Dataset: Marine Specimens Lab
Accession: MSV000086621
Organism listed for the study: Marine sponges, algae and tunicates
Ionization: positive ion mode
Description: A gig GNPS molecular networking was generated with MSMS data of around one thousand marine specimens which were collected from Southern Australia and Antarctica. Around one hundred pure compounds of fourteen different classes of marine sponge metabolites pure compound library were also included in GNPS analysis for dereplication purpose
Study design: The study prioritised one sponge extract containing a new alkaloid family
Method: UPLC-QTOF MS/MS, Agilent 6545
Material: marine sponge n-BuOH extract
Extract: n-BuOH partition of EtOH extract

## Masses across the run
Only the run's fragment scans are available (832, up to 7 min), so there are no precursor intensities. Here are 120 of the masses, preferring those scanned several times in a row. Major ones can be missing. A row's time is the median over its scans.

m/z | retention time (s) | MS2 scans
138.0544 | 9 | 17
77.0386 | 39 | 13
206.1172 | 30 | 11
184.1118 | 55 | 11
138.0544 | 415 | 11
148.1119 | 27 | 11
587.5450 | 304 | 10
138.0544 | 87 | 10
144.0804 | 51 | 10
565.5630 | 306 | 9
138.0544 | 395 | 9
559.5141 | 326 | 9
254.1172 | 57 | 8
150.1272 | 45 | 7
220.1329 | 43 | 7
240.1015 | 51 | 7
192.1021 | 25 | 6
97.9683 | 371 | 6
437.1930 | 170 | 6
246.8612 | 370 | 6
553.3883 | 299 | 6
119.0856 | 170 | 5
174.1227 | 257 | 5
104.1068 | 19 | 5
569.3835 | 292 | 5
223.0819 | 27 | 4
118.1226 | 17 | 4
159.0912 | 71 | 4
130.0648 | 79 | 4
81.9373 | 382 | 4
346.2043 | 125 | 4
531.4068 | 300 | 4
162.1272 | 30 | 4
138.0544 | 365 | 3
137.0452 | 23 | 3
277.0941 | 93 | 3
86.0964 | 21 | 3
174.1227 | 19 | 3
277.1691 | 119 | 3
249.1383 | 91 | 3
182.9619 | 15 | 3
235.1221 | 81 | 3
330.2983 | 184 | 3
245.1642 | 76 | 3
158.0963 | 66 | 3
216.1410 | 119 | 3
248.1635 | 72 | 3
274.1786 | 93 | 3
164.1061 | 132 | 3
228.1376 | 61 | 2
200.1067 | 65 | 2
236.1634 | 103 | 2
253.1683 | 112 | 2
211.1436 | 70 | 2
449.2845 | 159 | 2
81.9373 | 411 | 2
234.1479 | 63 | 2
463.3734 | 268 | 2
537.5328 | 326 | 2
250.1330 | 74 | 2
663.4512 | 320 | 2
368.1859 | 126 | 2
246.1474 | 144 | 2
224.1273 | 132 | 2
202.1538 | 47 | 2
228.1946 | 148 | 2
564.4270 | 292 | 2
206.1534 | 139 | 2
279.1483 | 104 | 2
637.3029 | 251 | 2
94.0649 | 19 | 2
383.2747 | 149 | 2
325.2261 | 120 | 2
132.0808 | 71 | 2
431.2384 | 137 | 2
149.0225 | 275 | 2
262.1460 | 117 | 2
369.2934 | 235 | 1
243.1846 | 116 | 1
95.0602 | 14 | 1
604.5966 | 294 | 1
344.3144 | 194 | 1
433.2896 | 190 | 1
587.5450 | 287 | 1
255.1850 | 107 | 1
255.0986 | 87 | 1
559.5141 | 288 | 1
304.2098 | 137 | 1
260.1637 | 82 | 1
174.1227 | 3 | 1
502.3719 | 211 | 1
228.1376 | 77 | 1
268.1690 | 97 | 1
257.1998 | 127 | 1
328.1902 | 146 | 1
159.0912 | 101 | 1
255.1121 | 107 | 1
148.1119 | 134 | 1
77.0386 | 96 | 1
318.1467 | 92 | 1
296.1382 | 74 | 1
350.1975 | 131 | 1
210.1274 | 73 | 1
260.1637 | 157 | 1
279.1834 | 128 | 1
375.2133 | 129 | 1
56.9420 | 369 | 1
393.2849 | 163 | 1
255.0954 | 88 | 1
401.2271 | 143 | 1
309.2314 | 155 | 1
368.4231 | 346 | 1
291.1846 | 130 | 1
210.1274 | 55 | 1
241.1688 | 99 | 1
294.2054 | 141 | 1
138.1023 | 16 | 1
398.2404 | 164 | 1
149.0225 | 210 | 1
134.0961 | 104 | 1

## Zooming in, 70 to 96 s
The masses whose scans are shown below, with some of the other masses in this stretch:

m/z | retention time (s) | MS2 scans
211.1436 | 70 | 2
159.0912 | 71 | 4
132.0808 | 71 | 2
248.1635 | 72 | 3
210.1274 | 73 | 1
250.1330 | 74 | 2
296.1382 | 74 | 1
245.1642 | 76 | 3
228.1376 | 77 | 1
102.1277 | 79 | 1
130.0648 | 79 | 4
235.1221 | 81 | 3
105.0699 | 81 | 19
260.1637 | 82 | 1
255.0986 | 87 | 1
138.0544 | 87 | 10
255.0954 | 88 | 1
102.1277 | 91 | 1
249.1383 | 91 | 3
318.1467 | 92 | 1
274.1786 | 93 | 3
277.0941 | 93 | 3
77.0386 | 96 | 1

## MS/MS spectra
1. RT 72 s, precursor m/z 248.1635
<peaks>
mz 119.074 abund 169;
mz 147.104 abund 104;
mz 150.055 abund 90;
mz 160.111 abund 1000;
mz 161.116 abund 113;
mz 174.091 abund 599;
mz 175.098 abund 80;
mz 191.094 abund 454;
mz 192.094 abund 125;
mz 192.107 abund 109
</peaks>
C15H22NO2+; most likely C15H21NO2 as [M+H]+. No structure assigned.
Assigned peaks:
150.055 C8H8NO2+
160.111 C11H14N+
174.091 C11H12NO+

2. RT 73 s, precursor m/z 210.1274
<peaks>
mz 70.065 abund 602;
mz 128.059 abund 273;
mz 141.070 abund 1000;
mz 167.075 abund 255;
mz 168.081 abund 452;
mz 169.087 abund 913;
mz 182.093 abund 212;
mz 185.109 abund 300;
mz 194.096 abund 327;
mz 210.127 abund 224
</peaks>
[M+H]+ of C15H15N; best candidate, uncertain: Centanafadine, c1ccc2cc(C34CNCC3C4)ccc2c1.
Possible structures for C15H15N [M+H]+ (probability):
Centanafadine, c1ccc2cc(C34CNCC3C4)ccc2c1 (0.61)
other (0.39)
Assigned peaks:
70.065 C4H8N+
141.070 C11H9+
168.081 C12H10N+
194.096 C14H12N+
210.127 C15H16N+ (precursor)

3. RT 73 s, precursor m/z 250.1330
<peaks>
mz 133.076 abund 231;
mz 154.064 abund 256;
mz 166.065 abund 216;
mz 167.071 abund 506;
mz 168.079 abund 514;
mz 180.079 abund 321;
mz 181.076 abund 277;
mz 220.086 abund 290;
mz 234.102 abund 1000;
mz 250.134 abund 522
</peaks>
Best ion formula, uncertain: C16H16N3+.
Assigned peaks:
133.076 C8H9N2+
154.064 C11H8N+
166.065 C12H8N+
168.079 C12H10N+
180.079 C13H10N+
181.076 C12H9N2+
220.086 C14H10N3+
234.102 C15H12N3+
250.134 C16H16N3+ (precursor)

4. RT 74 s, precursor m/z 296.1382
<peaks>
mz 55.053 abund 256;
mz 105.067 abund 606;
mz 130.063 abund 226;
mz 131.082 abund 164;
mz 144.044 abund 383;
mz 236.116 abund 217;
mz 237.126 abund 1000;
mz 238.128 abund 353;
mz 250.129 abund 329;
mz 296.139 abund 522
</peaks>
C17H18N3O2+; most likely C17H17N3O2 as [M+H]+. No structure assigned.

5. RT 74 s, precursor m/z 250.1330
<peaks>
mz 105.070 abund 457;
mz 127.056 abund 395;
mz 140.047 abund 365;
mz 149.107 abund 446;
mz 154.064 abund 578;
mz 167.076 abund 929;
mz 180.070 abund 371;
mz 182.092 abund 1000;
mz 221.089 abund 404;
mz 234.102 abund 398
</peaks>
No formula scored well. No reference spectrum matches.

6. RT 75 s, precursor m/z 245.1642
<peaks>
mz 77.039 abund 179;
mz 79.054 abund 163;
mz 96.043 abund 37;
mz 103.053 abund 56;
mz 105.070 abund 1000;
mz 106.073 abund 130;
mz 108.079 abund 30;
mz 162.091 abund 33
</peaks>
Composition C15H21N2O+; not identified further.
Possible structures for C15H20N2O [M+H]+ (probability):
Tricladin A, CCC1(C)N=C(C)C(=O)N1CCc1ccccc1 (0.12)
other (0.88)
Assigned peaks:
77.039 C6H5+
79.054 C6H7+
103.053 C8H7+
105.070 C8H9+

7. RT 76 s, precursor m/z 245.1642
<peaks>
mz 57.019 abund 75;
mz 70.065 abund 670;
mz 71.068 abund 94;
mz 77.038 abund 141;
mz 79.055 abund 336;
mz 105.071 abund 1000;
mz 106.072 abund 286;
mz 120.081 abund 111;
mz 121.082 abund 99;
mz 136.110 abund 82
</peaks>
C15H21N2O+; most likely C15H20N2O as [M+H]+. No structure assigned.
Assigned peaks:
70.065 C4H8N+
77.038 C6H5+
79.055 C6H7+
105.071 C8H9+
120.081 C8H10N+

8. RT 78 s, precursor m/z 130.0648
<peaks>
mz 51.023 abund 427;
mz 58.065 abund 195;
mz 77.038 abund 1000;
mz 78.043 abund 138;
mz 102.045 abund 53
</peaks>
Composition C9H8N+; not identified further.
Assigned peaks:
51.023 C4H3+
77.038 C6H5+

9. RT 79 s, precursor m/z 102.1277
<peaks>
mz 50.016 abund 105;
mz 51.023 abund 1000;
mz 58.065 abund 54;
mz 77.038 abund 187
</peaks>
Composition C6H16N+; not identified further.

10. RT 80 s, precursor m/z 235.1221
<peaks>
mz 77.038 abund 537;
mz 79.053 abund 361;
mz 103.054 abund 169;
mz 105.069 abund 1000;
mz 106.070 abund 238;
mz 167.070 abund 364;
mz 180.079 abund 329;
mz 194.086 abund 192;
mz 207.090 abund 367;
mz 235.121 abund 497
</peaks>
Best ion formula, uncertain: C16H15N2+.
Assigned peaks:
77.038 C6H5+
79.053 C6H7+
103.054 C8H7+
105.069 C8H9+
180.079 C13H10N+
207.090 C14H11N2+
235.121 C16H15N2+ (precursor)

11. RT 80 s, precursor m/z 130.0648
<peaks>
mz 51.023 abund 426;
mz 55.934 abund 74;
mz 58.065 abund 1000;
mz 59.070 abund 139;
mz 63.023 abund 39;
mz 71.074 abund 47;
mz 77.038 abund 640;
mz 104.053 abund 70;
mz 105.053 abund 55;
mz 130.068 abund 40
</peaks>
Composition C9H8N+; not identified further. A better scan would help confirm this.

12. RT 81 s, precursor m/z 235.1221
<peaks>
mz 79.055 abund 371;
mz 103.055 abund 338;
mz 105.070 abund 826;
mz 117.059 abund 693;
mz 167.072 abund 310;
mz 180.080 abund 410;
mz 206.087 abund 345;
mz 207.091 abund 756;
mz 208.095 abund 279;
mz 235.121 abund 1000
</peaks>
Best ion formula, uncertain: C16H15N2+.
Assigned peaks:
79.055 C6H7+
103.055 C8H7+
105.070 C8H9+
180.080 C13H10N+
207.091 C14H11N2+
235.121 C16H15N2+ (precursor)

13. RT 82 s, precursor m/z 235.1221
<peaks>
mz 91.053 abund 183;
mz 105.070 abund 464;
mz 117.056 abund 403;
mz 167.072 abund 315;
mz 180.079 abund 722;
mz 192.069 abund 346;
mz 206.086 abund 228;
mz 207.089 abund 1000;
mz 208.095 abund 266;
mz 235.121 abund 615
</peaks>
Best ion formula, uncertain: C16H15N2+.
Assigned peaks:
91.053 C7H7+
105.070 C8H9+
180.079 C13H10N+
235.121 C16H15N2+ (precursor)

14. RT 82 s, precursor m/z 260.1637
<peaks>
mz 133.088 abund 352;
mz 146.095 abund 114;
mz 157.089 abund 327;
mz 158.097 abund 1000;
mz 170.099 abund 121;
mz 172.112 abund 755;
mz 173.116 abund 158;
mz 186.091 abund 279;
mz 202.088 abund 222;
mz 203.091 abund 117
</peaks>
C16H22NO2+; most likely C16H21NO2 as [M+H]+. No structure assigned.
Assigned peaks:
158.097 C11H12N+
172.112 C12H14N+
186.091 C12H12NO+
202.088 C12H12NO2+

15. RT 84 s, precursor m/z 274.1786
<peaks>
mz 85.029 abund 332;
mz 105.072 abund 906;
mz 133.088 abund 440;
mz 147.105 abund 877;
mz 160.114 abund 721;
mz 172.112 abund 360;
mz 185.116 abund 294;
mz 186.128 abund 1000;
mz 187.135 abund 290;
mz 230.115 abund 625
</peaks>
Best ion formula, uncertain: C17H24NO2+.
Assigned peaks:
85.029 C4H5O2+
172.112 C12H14N+
186.128 C13H16N+
230.115 C14H16NO2+

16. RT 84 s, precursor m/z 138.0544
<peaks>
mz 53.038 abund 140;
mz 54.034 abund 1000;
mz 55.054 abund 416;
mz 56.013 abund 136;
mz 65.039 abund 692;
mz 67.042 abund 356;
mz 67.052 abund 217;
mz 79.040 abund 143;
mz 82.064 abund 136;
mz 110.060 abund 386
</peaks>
Composition C7H8NO2+; not identified further.
Assigned peaks:
53.038 C4H5+
54.034 C3H4N+
55.054 C4H7+
56.013 C2H2NO+
65.039 C5H5+
82.064 C5H8N+
110.060 C6H8NO+

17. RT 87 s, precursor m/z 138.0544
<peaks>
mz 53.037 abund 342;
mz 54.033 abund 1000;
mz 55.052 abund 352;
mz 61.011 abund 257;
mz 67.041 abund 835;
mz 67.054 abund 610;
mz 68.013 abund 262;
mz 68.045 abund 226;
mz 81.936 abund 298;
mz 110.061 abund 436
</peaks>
Composition C7H8NO2+; not identified further.
Assigned peaks:
53.037 C4H5+
54.033 C3H4N+
67.054 C5H7+
68.013 C3H2NO+
110.061 C6H8NO+

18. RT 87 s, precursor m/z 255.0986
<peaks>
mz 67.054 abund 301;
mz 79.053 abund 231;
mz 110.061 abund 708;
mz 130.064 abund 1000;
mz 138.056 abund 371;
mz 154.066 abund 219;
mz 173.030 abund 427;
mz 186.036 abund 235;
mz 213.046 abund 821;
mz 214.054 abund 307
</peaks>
Small ions: 138.056 C7H8NO2+, 110.061 C6H8NO+, 67.054 C5H7+. No formula scored well. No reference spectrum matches.

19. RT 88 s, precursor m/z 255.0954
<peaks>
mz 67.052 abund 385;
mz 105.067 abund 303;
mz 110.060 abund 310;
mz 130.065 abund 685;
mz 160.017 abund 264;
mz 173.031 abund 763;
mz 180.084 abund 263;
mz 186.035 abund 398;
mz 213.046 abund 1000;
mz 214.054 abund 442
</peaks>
Small ions: 130.065 C9H8N+. Often a marker: 130.065 (indole methylene); isomers are possible. No formula scored well. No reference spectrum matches.

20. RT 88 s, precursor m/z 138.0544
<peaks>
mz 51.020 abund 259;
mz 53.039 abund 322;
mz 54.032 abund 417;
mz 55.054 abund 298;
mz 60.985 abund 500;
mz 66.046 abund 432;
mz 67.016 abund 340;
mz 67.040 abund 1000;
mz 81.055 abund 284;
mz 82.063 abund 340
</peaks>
Composition C7H8NO2+; not identified further. Some main peaks are unassigned, so the spectrum may be mixed.

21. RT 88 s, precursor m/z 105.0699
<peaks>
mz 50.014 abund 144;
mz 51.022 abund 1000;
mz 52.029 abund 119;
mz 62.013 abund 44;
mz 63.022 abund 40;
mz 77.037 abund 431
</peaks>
Composition C8H9+; not identified further.
Assigned peaks:
51.022 C4H3+
77.037 C6H5+

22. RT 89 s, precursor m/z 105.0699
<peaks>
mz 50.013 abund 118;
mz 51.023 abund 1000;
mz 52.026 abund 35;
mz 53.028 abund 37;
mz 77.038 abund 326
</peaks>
Composition C8H9+; not identified further.
Assigned peaks:
51.023 C4H3+
77.038 C6H5+

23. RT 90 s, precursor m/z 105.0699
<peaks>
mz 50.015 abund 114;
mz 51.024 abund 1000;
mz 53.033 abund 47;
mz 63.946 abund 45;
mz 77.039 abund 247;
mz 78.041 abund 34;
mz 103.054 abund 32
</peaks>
Composition C8H9+; not identified further.
Assigned peaks:
51.024 C4H3+
77.039 C6H5+

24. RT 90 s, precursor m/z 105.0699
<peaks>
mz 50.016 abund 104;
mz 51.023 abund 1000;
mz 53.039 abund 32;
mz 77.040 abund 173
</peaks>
Composition C8H9+; not identified further.
Assigned peaks:
51.023 C4H3+
77.040 C6H5+

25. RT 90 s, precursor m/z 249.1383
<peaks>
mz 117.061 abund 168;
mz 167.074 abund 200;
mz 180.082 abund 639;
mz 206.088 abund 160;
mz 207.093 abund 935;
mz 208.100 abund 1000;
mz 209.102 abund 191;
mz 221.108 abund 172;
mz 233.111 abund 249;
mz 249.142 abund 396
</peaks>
Neutral losses: C2H4 to 221.108, C3H6 to 207.093. No formula scored well. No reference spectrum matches.

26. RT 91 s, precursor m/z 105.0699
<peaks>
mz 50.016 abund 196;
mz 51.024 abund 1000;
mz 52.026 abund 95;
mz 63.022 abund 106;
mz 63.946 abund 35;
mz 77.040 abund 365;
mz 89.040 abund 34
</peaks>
Composition C8H9+; not identified further.
Assigned peaks:
51.024 C4H3+
63.022 C5H3+
77.040 C6H5+

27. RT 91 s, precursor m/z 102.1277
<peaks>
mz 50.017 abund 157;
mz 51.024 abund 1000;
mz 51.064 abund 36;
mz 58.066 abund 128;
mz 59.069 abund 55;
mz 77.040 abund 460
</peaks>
Composition C6H16N+; not identified further. A better scan would help confirm this.

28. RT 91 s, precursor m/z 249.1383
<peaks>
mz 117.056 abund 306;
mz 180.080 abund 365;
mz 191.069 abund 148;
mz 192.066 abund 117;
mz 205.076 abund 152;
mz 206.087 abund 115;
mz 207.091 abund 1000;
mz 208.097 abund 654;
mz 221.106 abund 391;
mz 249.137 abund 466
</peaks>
Neutral losses: C2H4 to 221.106, C3H6 to 207.091. Formula candidates: C17H17N2+ 0.94. If right, neutral C17H16N2, [M+H]+. If C17H17N2+: fragment formulas: 221.106 C15H13N2+, 207.091 C14H11N2+, 205.076 C14H9N2+, 180.080 C13H10N+. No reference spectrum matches.

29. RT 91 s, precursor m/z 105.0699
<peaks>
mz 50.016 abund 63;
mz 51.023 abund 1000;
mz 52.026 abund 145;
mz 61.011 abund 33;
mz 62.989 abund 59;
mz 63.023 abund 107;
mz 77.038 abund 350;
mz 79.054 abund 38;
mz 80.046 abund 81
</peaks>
Composition C8H9+; not identified further.
Assigned peaks:
51.023 C4H3+
63.023 C5H3+
77.038 C6H5+

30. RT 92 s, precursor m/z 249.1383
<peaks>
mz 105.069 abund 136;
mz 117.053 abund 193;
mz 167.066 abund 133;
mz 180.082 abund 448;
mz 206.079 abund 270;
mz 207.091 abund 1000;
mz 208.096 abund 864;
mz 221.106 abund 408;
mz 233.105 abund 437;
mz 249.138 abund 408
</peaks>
Best ion formula, uncertain: C17H17N2+.
Assigned peaks:
105.069 C8H9+
180.082 C13H10N+
207.091 C14H11N2+
221.106 C15H13N2+
233.105 C16H13N2+
249.138 C17H17N2+ (precursor)

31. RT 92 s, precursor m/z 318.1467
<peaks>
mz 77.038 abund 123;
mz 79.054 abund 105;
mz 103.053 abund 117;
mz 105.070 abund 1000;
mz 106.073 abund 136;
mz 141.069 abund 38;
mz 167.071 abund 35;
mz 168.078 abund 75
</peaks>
Formula candidates: C13H24N3O4S+ 0.10. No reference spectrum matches.

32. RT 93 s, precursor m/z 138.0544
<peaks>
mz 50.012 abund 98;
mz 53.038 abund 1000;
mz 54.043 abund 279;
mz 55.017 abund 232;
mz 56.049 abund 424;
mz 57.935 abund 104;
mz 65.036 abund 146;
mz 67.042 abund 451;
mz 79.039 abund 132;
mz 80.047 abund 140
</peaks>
Composition C7H8NO2+; not identified further. Class: Pyridines and derivatives. A better scan would help confirm this.
Assigned peaks:
53.038 C4H5+
55.017 C3H3O+
56.049 C3H6N+

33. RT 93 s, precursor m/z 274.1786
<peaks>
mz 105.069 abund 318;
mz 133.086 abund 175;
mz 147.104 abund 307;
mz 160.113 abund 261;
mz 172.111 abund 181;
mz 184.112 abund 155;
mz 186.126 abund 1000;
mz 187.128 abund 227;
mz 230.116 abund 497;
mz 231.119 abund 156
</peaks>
C17H24NO2+; most likely C17H23NO2 as [M+H]+. No structure assigned.
Assigned peaks:
105.069 C8H9+
160.113 C11H14N+
172.111 C12H14N+
184.112 C13H14N+
186.126 C13H16N+
230.116 C14H16NO2+

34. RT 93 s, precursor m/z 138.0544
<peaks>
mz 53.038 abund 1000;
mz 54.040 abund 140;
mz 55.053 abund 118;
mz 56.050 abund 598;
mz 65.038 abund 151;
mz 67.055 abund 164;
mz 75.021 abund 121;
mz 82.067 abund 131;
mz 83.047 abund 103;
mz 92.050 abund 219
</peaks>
Composition C7H8NO2+; not identified further.
Assigned peaks:
53.038 C4H5+
55.053 C4H7+
56.050 C3H6N+
65.038 C5H5+
67.055 C5H7+
92.050 C6H6N+

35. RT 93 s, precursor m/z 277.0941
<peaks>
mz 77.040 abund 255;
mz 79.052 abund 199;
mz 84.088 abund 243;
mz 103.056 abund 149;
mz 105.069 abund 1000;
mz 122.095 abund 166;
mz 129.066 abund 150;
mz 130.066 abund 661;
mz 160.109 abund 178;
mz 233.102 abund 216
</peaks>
Small ions: 130.066 C9H8N+. Often a marker: 130.066 (indole methylene); isomers are possible. Formula candidates: C10H18N2O5P+ 0.10. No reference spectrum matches.

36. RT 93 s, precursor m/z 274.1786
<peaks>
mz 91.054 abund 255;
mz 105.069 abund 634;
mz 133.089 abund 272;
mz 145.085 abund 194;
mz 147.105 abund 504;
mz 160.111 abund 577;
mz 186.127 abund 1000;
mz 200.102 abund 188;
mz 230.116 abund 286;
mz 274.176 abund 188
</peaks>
Best ion formula, uncertain: C17H24NO2+.
Assigned peaks:
91.054 C7H7+
105.069 C8H9+
160.111 C11H14N+
186.127 C13H16N+
230.116 C14H16NO2+

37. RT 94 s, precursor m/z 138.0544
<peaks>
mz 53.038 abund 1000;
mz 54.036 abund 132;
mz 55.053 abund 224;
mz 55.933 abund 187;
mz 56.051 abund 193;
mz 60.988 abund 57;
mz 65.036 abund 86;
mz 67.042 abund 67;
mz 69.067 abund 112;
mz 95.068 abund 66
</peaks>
Composition C7H8NO2+; not identified further.
Assigned peaks:
53.038 C4H5+
55.053 C4H7+
56.051 C3H6N+

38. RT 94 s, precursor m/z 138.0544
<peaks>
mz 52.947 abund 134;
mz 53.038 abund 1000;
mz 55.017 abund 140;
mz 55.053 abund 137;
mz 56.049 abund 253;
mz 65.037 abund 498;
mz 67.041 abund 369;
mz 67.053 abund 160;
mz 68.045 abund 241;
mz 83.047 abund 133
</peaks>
Composition C7H8NO2+; not identified further.
Assigned peaks:
53.038 C4H5+
55.017 C3H3O+
56.049 C3H6N+
67.053 C5H7+

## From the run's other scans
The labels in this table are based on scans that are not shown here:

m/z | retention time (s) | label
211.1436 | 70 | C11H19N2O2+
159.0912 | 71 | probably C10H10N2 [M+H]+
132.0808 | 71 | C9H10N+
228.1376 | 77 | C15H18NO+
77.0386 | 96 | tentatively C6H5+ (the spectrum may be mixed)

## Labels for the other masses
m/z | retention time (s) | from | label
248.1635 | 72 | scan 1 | probably C15H21NO2 [M+H]+
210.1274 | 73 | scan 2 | tentatively Centanafadine, C15H15N [M+H]+
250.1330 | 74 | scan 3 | tentatively C16H16N3+
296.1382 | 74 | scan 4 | probably C17H17N3O2 [M+H]+
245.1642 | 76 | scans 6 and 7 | probably C15H20N2O [M+H]+
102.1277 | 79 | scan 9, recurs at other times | probably C6H16N+ (perhaps background, or a peak's tail)
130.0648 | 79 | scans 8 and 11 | C9H8N+
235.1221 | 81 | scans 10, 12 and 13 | tentatively C16H15N2+
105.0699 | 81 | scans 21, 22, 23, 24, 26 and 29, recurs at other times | C8H9+ (perhaps background, or a peak's tail)
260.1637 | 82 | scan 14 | probably C16H21NO2 [M+H]+
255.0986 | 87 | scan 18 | unlabelled
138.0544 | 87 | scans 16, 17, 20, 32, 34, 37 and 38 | C7H8NO2+
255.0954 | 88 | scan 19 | unlabelled
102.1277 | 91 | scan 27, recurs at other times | probably C6H16N+ (perhaps background, or a peak's tail)
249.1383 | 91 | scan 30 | tentatively C17H17N2+
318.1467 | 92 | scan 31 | unlabelled
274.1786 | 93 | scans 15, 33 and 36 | probably C17H23NO2 [M+H]+
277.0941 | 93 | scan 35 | unlabelled